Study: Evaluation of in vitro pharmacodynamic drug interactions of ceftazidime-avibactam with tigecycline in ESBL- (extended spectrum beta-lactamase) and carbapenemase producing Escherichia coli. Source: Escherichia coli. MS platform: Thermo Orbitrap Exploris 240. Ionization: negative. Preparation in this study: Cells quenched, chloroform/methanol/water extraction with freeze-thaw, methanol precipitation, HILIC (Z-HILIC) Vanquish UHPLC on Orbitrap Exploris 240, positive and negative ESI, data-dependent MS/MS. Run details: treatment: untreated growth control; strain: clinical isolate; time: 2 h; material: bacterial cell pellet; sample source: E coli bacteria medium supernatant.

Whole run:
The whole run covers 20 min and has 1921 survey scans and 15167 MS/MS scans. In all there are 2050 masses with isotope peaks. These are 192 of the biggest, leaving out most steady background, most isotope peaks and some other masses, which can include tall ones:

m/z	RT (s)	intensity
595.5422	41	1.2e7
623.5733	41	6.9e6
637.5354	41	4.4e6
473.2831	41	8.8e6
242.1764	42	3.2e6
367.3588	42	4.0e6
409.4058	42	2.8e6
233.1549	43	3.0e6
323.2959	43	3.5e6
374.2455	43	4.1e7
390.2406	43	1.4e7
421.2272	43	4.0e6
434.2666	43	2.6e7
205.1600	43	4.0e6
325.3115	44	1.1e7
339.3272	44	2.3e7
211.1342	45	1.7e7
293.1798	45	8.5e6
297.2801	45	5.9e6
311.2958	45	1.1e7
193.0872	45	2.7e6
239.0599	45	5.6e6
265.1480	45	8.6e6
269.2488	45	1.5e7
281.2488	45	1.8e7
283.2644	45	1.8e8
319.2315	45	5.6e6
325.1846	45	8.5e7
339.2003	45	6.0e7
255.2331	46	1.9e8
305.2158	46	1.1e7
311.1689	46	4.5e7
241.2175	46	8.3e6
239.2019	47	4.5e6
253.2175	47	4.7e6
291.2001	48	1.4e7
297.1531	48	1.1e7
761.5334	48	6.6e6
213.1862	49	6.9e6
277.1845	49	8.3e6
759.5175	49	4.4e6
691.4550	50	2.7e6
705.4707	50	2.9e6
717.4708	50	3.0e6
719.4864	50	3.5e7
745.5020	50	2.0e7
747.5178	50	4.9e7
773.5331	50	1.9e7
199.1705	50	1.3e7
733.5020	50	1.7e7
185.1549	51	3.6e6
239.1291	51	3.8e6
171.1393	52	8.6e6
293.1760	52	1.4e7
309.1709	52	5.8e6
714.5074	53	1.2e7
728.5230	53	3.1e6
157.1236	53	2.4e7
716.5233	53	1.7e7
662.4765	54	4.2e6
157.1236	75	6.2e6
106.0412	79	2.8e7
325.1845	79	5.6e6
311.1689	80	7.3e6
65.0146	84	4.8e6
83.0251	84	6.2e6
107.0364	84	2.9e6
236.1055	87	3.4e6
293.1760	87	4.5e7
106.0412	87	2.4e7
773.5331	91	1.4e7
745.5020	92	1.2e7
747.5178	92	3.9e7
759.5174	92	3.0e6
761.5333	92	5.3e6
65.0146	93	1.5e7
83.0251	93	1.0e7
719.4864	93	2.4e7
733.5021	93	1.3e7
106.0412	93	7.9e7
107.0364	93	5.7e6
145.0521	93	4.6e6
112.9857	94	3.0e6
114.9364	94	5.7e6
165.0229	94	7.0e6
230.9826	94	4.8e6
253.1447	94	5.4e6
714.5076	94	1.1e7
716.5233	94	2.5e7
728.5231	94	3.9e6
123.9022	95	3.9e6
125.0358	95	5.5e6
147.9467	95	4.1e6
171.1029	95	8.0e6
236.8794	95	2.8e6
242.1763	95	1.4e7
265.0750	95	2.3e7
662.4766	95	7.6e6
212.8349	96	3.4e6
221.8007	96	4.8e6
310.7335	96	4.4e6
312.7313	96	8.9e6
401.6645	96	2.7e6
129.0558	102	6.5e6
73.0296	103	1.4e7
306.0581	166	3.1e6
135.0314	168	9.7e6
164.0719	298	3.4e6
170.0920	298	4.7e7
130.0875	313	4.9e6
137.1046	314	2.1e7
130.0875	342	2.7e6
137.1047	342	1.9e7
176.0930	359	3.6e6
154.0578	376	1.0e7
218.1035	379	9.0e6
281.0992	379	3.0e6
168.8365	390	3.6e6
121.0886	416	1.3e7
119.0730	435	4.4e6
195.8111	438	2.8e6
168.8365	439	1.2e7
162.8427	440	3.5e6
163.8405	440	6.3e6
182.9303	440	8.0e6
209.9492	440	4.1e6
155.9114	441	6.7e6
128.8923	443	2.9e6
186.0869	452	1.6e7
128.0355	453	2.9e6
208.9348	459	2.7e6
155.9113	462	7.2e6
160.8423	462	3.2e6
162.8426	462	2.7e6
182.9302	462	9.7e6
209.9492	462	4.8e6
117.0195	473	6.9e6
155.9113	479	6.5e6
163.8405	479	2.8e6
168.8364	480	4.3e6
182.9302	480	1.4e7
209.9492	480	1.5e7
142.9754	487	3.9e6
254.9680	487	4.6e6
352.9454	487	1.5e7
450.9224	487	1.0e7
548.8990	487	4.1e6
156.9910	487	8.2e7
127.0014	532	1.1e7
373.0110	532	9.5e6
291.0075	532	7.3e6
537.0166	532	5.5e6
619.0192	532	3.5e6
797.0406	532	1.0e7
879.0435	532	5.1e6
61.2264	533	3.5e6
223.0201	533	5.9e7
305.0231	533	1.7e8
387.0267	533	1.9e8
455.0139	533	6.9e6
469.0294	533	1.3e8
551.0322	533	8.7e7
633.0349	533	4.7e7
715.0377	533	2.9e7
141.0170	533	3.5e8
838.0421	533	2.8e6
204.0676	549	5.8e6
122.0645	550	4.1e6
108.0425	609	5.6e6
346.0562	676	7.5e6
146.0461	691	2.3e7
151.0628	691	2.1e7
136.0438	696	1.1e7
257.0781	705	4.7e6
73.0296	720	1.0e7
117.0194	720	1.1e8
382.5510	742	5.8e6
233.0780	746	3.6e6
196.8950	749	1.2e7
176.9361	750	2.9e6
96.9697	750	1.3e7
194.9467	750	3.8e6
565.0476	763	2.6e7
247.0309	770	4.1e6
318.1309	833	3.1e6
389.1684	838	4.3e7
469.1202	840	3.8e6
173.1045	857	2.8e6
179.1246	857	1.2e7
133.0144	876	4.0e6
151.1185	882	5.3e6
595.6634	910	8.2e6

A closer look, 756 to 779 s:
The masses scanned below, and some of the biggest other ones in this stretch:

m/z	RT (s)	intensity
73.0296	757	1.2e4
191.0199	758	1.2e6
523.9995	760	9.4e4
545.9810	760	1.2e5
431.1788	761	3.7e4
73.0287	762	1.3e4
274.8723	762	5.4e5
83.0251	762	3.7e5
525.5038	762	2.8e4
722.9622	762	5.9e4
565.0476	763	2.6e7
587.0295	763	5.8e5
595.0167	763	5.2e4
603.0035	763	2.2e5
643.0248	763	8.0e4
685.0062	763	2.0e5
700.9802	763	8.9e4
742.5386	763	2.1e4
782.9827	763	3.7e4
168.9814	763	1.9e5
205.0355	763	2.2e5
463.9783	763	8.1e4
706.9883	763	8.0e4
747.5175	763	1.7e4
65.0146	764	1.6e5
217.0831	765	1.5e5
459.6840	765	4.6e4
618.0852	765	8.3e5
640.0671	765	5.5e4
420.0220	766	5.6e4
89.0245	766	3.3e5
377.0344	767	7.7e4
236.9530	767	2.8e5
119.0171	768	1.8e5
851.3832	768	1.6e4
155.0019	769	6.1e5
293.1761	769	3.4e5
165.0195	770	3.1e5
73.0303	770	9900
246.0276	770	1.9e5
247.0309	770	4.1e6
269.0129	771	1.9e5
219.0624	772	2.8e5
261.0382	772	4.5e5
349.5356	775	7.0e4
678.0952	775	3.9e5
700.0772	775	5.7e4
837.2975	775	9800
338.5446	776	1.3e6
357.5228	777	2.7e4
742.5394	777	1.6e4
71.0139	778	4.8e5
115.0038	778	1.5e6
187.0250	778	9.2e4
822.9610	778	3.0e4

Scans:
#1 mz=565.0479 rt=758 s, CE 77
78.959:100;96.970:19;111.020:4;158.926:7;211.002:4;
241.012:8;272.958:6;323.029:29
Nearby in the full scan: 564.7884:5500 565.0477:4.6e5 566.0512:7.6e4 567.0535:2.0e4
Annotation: Characteristic ions: 78.959 metaphosphate. C15H24N2O17P2, seen as [M-H]-. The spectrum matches Uridine diphosphate glucose, O1C(COP(=O)(O)OP(=O)(O)OC2OC(CO)C(O)C(O)C2O)C(O)C(O)C1n1ccc(=O)[nH]c1=O (MSI level 2). Isomers are not excluded. Belongs to Nucleosides, nucleotides, and analogues > Pyrimidine nucleotides.

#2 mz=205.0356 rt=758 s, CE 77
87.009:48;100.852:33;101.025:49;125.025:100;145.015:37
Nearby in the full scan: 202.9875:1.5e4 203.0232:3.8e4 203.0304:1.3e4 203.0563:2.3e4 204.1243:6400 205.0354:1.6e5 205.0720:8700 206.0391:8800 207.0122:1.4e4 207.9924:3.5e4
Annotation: Fragment formulas: 145.015 C5H5O5-, 125.025 C6H5O3-, 101.025 C4H5O3-, 87.009 C3H3O3-. Composition C7H9O7-; not identified further. Confidence 1.00.

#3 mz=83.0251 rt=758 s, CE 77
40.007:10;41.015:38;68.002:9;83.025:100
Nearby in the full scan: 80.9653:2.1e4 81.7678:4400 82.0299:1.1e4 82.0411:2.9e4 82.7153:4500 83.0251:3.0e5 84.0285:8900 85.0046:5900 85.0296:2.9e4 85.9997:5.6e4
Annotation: Likely formula C3H4N2O ([M-H]-, ion C3H3N2O-). Confidence 0.99.
Chance of each structure for C3H4N2O [M-H]-:
  N-cyanoacetamide, CC(=O)NC#N 43%
  not listed 57%

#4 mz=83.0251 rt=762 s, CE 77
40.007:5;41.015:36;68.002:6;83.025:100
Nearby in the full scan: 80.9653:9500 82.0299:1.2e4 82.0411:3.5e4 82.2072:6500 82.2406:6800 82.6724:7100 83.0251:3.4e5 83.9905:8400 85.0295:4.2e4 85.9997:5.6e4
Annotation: Likely formula C3H4N2O ([M-H]-, ion C3H3N2O-). Confidence 0.99.
Chance of each structure for C3H4N2O [M-H]-:
  N-cyanoacetamide, CC(=O)NC#N 43%
  not listed 57%

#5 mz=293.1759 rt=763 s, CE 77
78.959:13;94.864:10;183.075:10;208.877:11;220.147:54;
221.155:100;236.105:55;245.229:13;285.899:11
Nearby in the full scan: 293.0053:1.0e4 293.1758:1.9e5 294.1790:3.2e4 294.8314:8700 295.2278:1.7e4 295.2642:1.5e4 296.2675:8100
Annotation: Likely formula C17H26O4 ([M-H]-, ion C17H25O4-). Confidence 0.93.
Chance of each structure for C17H26O4 [M-H]-:
  CC(C)(C)C1=CC(O)(CCC(=O)O)C=C(C(C)(C)C)C1=O 28%
  ethyl 2,5-ditert-butyl-3,4-dihydroxybenzoate, CCOC(=O)c1cc(C(C)(C)C)c(O)c(O)c1C(C)(C)C 4%
  CCOC(=O)C1=CC(O)(C(C)(C)C)C(=O)C(C(C)(C)C)=C1 3%
  not listed 65%

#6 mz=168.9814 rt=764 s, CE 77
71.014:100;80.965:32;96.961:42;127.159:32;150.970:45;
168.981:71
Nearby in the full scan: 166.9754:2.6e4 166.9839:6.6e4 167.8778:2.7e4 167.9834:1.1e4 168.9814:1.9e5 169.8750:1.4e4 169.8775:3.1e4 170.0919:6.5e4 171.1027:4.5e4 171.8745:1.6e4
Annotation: Mass differences fit H2O to 150.970. Likely 3-sulfolactic acid, O=C(O)C(O)CS(=O)(=O)O (C3H6O6S, [M-H]-). Confidence 0.74.
Chance of each structure for C3H6O6S [M-H]-:
  3-sulfolactic acid, O=C(O)C(O)CS(=O)(=O)O 74%
  not listed 26%

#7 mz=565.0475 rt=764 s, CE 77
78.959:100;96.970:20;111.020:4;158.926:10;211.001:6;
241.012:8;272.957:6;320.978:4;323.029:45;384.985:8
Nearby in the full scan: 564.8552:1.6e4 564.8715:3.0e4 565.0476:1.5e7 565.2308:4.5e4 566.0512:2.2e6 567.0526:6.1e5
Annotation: Characteristic ions: 96.970 dihydrogen phosphate, 78.959 metaphosphate. [M-H]-, C15H24N2O17P2, O=c1ccn(C2OC(COP(=O)(O)OP(=O)(O)OC3OC(CO)C(O)C(O)C3O)C(O)C2O)c(=O)[nH]1, Uridine diphosphate glucose [level 2] Isomers are not excluded. Class: Pyrimidine nucleotides.

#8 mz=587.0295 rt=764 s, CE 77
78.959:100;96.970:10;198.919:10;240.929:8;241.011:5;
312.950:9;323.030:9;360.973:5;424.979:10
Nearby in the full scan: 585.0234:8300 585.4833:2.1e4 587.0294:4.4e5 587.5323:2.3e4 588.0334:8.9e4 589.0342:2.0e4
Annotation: Elutes with scan 1, and together they fit one molecule, C15H24N2O17P2, as [M-H]- there and [M+Na-2H]- here. [M+Na-2H]- of C15H24N2O17P2; probably Uridine diphosphate glucose, O=c1nc(O)ccn1C1OC(COP(=O)(O)OP(=O)(O)OC2OC(CO)C(O)C(O)C2O)C(O)C1O or a near isomer. Confidence 0.82. Class: Pyrimidine nucleotides. This ion alone may not settle the call.

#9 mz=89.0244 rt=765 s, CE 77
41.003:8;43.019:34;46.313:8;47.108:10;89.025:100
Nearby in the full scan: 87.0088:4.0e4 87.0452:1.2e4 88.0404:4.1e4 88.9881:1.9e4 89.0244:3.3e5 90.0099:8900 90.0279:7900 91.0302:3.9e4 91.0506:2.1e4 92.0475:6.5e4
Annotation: Mass differences fit CH2O2 to 43.019. Fragments: 43.019 C2H3O-, 41.003 C2HO-. Composition C3H5O3-; not identified further. Confidence 1.00.

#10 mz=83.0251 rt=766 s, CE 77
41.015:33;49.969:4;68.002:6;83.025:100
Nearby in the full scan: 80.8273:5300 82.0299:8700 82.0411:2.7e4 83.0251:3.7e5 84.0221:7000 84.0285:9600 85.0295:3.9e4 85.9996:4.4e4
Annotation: Likely formula C3H4N2O ([M-H]-, ion C3H3N2O-). Confidence 0.97.
Chance of each structure for C3H4N2O [M-H]-:
  N-cyanoacetamide, CC(=O)NC#N 43%
  not listed 57%

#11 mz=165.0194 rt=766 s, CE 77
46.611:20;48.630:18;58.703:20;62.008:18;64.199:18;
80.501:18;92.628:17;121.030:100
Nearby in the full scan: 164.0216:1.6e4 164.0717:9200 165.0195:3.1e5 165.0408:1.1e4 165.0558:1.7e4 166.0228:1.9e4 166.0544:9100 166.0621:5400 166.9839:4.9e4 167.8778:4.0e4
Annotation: Mass differences fit CO2 to 121.030. Composition C8H5O4-; not identified further. This scan alone may not settle the call. Some main peaks are unassigned, so the spectrum may be mixed.

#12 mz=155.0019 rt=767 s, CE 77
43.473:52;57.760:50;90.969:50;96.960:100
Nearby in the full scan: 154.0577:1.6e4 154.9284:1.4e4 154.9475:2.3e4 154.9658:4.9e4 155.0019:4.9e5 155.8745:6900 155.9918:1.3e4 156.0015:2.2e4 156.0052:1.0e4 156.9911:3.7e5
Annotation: Likely formula C3H8O5S ([M-H]-, ion C3H7O5S-).

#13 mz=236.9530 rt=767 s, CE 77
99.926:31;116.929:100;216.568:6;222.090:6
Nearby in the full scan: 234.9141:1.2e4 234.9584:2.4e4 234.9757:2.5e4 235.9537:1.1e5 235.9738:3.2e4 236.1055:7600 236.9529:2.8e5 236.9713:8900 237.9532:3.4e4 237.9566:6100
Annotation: Likely inorganic or metal-containing ion. This scan alone may not settle the call. Confidence 0.78.

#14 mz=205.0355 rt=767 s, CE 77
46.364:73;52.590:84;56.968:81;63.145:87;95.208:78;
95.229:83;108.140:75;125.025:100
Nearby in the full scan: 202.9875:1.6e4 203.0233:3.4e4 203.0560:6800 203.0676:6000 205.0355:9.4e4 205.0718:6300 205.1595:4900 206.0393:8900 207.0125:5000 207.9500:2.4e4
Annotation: Likely formula C7H10O7 ([M-H]-, ion C7H9O7-). Some main peaks are unassigned, so the spectrum may be mixed.

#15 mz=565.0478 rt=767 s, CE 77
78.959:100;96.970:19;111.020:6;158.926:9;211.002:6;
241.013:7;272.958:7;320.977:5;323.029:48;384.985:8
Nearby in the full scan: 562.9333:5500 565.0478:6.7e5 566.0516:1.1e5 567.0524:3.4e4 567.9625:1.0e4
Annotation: The precursor loses C6H12O6 (a hexose) to 384.985. Marker ions: 96.970 dihydrogen phosphate, 78.959 metaphosphate. Neutral formula C15H24N2O17P2 ([M-H]-); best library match Uridine diphosphate glucose, SMILES O=c1ccn(C2OC(COP(=O)(O)OP(=O)(O)OC3OC(CO)C(O)C(O)C3O)C(O)C2O)c(=O)[nH]1. No standard was run, so an isomer is possible. Belongs to Nucleosides, nucleotides, and analogues / Pyrimidine nucleotides.

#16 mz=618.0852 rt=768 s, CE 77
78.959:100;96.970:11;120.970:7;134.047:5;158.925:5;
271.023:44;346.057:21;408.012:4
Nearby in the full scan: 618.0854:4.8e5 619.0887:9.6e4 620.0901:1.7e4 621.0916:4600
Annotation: Assigned ions: 271.023 C7H12O9P-, 78.959 O3P-. Composition C17H26N5O16P2-; not identified further. Confidence 1.00. Class: Purine nucleotides.

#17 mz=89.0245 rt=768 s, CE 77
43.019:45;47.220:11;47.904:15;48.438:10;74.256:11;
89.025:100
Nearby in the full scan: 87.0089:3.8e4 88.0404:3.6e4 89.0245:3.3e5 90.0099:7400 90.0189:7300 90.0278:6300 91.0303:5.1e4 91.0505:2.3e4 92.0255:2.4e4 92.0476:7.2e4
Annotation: Mass differences fit CH2O2 to 43.019. Composition C3H5O3-; not identified further. This scan alone may not settle the call.

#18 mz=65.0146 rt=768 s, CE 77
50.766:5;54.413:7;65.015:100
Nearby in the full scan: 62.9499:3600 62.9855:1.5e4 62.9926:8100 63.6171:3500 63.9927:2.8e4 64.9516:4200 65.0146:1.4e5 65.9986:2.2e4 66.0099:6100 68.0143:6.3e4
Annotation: Composition C3HN2-; not identified further. This scan alone may not settle the call.

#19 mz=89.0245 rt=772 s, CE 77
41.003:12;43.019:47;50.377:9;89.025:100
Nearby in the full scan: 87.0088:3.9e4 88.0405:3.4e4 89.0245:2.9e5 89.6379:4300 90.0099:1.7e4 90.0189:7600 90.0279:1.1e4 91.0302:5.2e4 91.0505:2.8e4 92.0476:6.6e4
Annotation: Mass differences fit CH2O2 to 43.019. Fragment formulas: 43.019 C2H3O-, 41.003 C2HO-. Composition C3H5O3-; not identified further. Possibly formed in the source. Confidence 1.00.

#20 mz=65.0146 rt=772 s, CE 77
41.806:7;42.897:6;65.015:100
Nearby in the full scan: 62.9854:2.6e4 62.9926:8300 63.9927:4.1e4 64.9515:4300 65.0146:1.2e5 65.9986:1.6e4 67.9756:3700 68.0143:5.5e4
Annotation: Ion formula probably C3HN2-. This scan alone may not settle the call.

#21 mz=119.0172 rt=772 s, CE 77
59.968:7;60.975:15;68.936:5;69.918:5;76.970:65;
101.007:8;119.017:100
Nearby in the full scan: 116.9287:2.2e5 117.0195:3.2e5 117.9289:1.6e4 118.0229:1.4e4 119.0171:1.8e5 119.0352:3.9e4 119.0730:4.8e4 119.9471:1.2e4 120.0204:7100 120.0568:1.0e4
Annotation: Fragment formulas: 101.007 C4H5OS-, 76.970 CHO2S-, 60.975 CHOS-. Ion formula probably C4H7O2S-. Confidence 0.51. Class: Sulfonyls.

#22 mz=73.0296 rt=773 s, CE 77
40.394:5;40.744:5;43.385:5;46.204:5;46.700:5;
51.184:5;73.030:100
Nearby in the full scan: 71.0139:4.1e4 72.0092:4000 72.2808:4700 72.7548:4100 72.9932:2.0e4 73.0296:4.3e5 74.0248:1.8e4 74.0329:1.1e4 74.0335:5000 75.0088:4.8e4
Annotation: Composition C3H5O2-; not identified further. This scan alone may not settle the call.

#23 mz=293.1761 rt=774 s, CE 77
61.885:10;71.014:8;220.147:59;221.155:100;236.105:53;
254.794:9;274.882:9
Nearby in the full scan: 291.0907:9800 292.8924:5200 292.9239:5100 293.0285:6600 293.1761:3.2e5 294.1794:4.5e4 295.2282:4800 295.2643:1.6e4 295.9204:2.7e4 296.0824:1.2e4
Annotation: Precursor ion composition C17H25O4-; no structure assigned.

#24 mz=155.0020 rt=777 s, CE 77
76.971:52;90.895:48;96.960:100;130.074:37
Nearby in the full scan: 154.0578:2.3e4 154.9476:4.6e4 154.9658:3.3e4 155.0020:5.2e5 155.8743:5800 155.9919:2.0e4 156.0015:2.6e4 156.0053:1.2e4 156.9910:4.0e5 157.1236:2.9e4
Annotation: Assigned ions: 96.960 HO4S-, 76.971 CHO2S-. Composition C3H7O5S-; not identified further. Confidence 0.95.
Chance of each structure for C3H8O5S [M-H]-:
  2-hydroxypropan-2-yl hydrogen sulfate, CC(C)(O)OS(=O)(=O)O 8%
  LLQ, O=S(=O)(O)CC(O)CO 3%
  1-methoxyethyl hydrogen sulfate, COC(C)OS(=O)(=O)O 3%
  not listed 86%

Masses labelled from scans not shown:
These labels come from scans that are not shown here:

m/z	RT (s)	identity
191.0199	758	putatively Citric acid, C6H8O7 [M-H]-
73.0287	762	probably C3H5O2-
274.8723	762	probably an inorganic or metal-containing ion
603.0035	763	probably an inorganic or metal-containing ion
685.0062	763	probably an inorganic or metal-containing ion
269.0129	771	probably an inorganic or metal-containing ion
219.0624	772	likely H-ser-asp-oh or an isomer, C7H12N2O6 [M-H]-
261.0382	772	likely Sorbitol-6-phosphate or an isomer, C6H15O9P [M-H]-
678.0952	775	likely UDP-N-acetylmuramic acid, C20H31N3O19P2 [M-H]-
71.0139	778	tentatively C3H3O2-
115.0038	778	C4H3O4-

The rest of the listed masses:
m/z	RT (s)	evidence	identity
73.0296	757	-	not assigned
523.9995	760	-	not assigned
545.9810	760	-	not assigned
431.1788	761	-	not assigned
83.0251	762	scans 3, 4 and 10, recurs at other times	probably C3H4N2O [M-H]- (perhaps background, or a peak's tail)
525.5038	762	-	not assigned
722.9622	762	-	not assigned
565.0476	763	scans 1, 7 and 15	putatively Uridine diphosphate glucose or an isomer, C15H24N2O17P2 [M-H]-
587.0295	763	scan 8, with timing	probably [M+Na-2H]- of the molecule that gives 565.0476 (putatively Uridine diphosphate glucose or an isomer)
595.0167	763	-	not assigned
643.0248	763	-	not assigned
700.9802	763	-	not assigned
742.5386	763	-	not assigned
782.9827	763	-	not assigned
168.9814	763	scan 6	likely 3-sulfolactic acid, C3H6O6S [M-H]-
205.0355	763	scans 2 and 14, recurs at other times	probably C7H10O7 [M-H]- (the spectrum may be mixed) (perhaps background, or a peak's tail)
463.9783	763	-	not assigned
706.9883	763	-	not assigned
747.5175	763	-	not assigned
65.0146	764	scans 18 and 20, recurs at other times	probably C3HN2- (perhaps background, or a peak's tail)
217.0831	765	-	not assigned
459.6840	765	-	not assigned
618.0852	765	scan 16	C17H26N5O16P2-
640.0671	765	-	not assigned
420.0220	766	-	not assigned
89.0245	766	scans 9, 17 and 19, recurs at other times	C3H5O3- (perhaps background, or a peak's tail)
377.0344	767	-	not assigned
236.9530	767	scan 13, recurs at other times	probably an inorganic or metal-containing ion (perhaps background, or a peak's tail)
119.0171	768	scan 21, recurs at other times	tentatively C4H7O2S- (perhaps background, or a peak's tail)
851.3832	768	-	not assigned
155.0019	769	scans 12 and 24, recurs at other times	probably C3H8O5S [M-H]- (perhaps background, or a peak's tail)
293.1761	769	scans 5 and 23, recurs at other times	probably C17H26O4 [M-H]- (perhaps background, or a peak's tail)
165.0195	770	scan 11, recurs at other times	probably C8H5O4- (the spectrum may be mixed) (perhaps background, or a peak's tail)
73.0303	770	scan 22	probably C3H5O2-
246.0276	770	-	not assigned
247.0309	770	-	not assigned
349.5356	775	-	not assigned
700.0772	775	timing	probably [M+Na-2H]- of the molecule that gives 678.0952 (likely UDP-N-acetylmuramic acid)
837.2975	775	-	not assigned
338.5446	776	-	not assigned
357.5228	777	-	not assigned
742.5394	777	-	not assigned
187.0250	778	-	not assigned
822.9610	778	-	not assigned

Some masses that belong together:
- At 763 s, 2 masses probably come from one molecule, putatively Uridine diphosphate glucose or an isomer (C15H24N2O17P2): 565.0476 [M-H]- and 587.0295 [M+Na-2H]-.
- At 775 s, 2 masses probably come from one molecule, likely UDP-N-acetylmuramic acid (C20H31N3O19P2): 678.0952 [M-H]- and 700.0772 [M+Na-2H]-.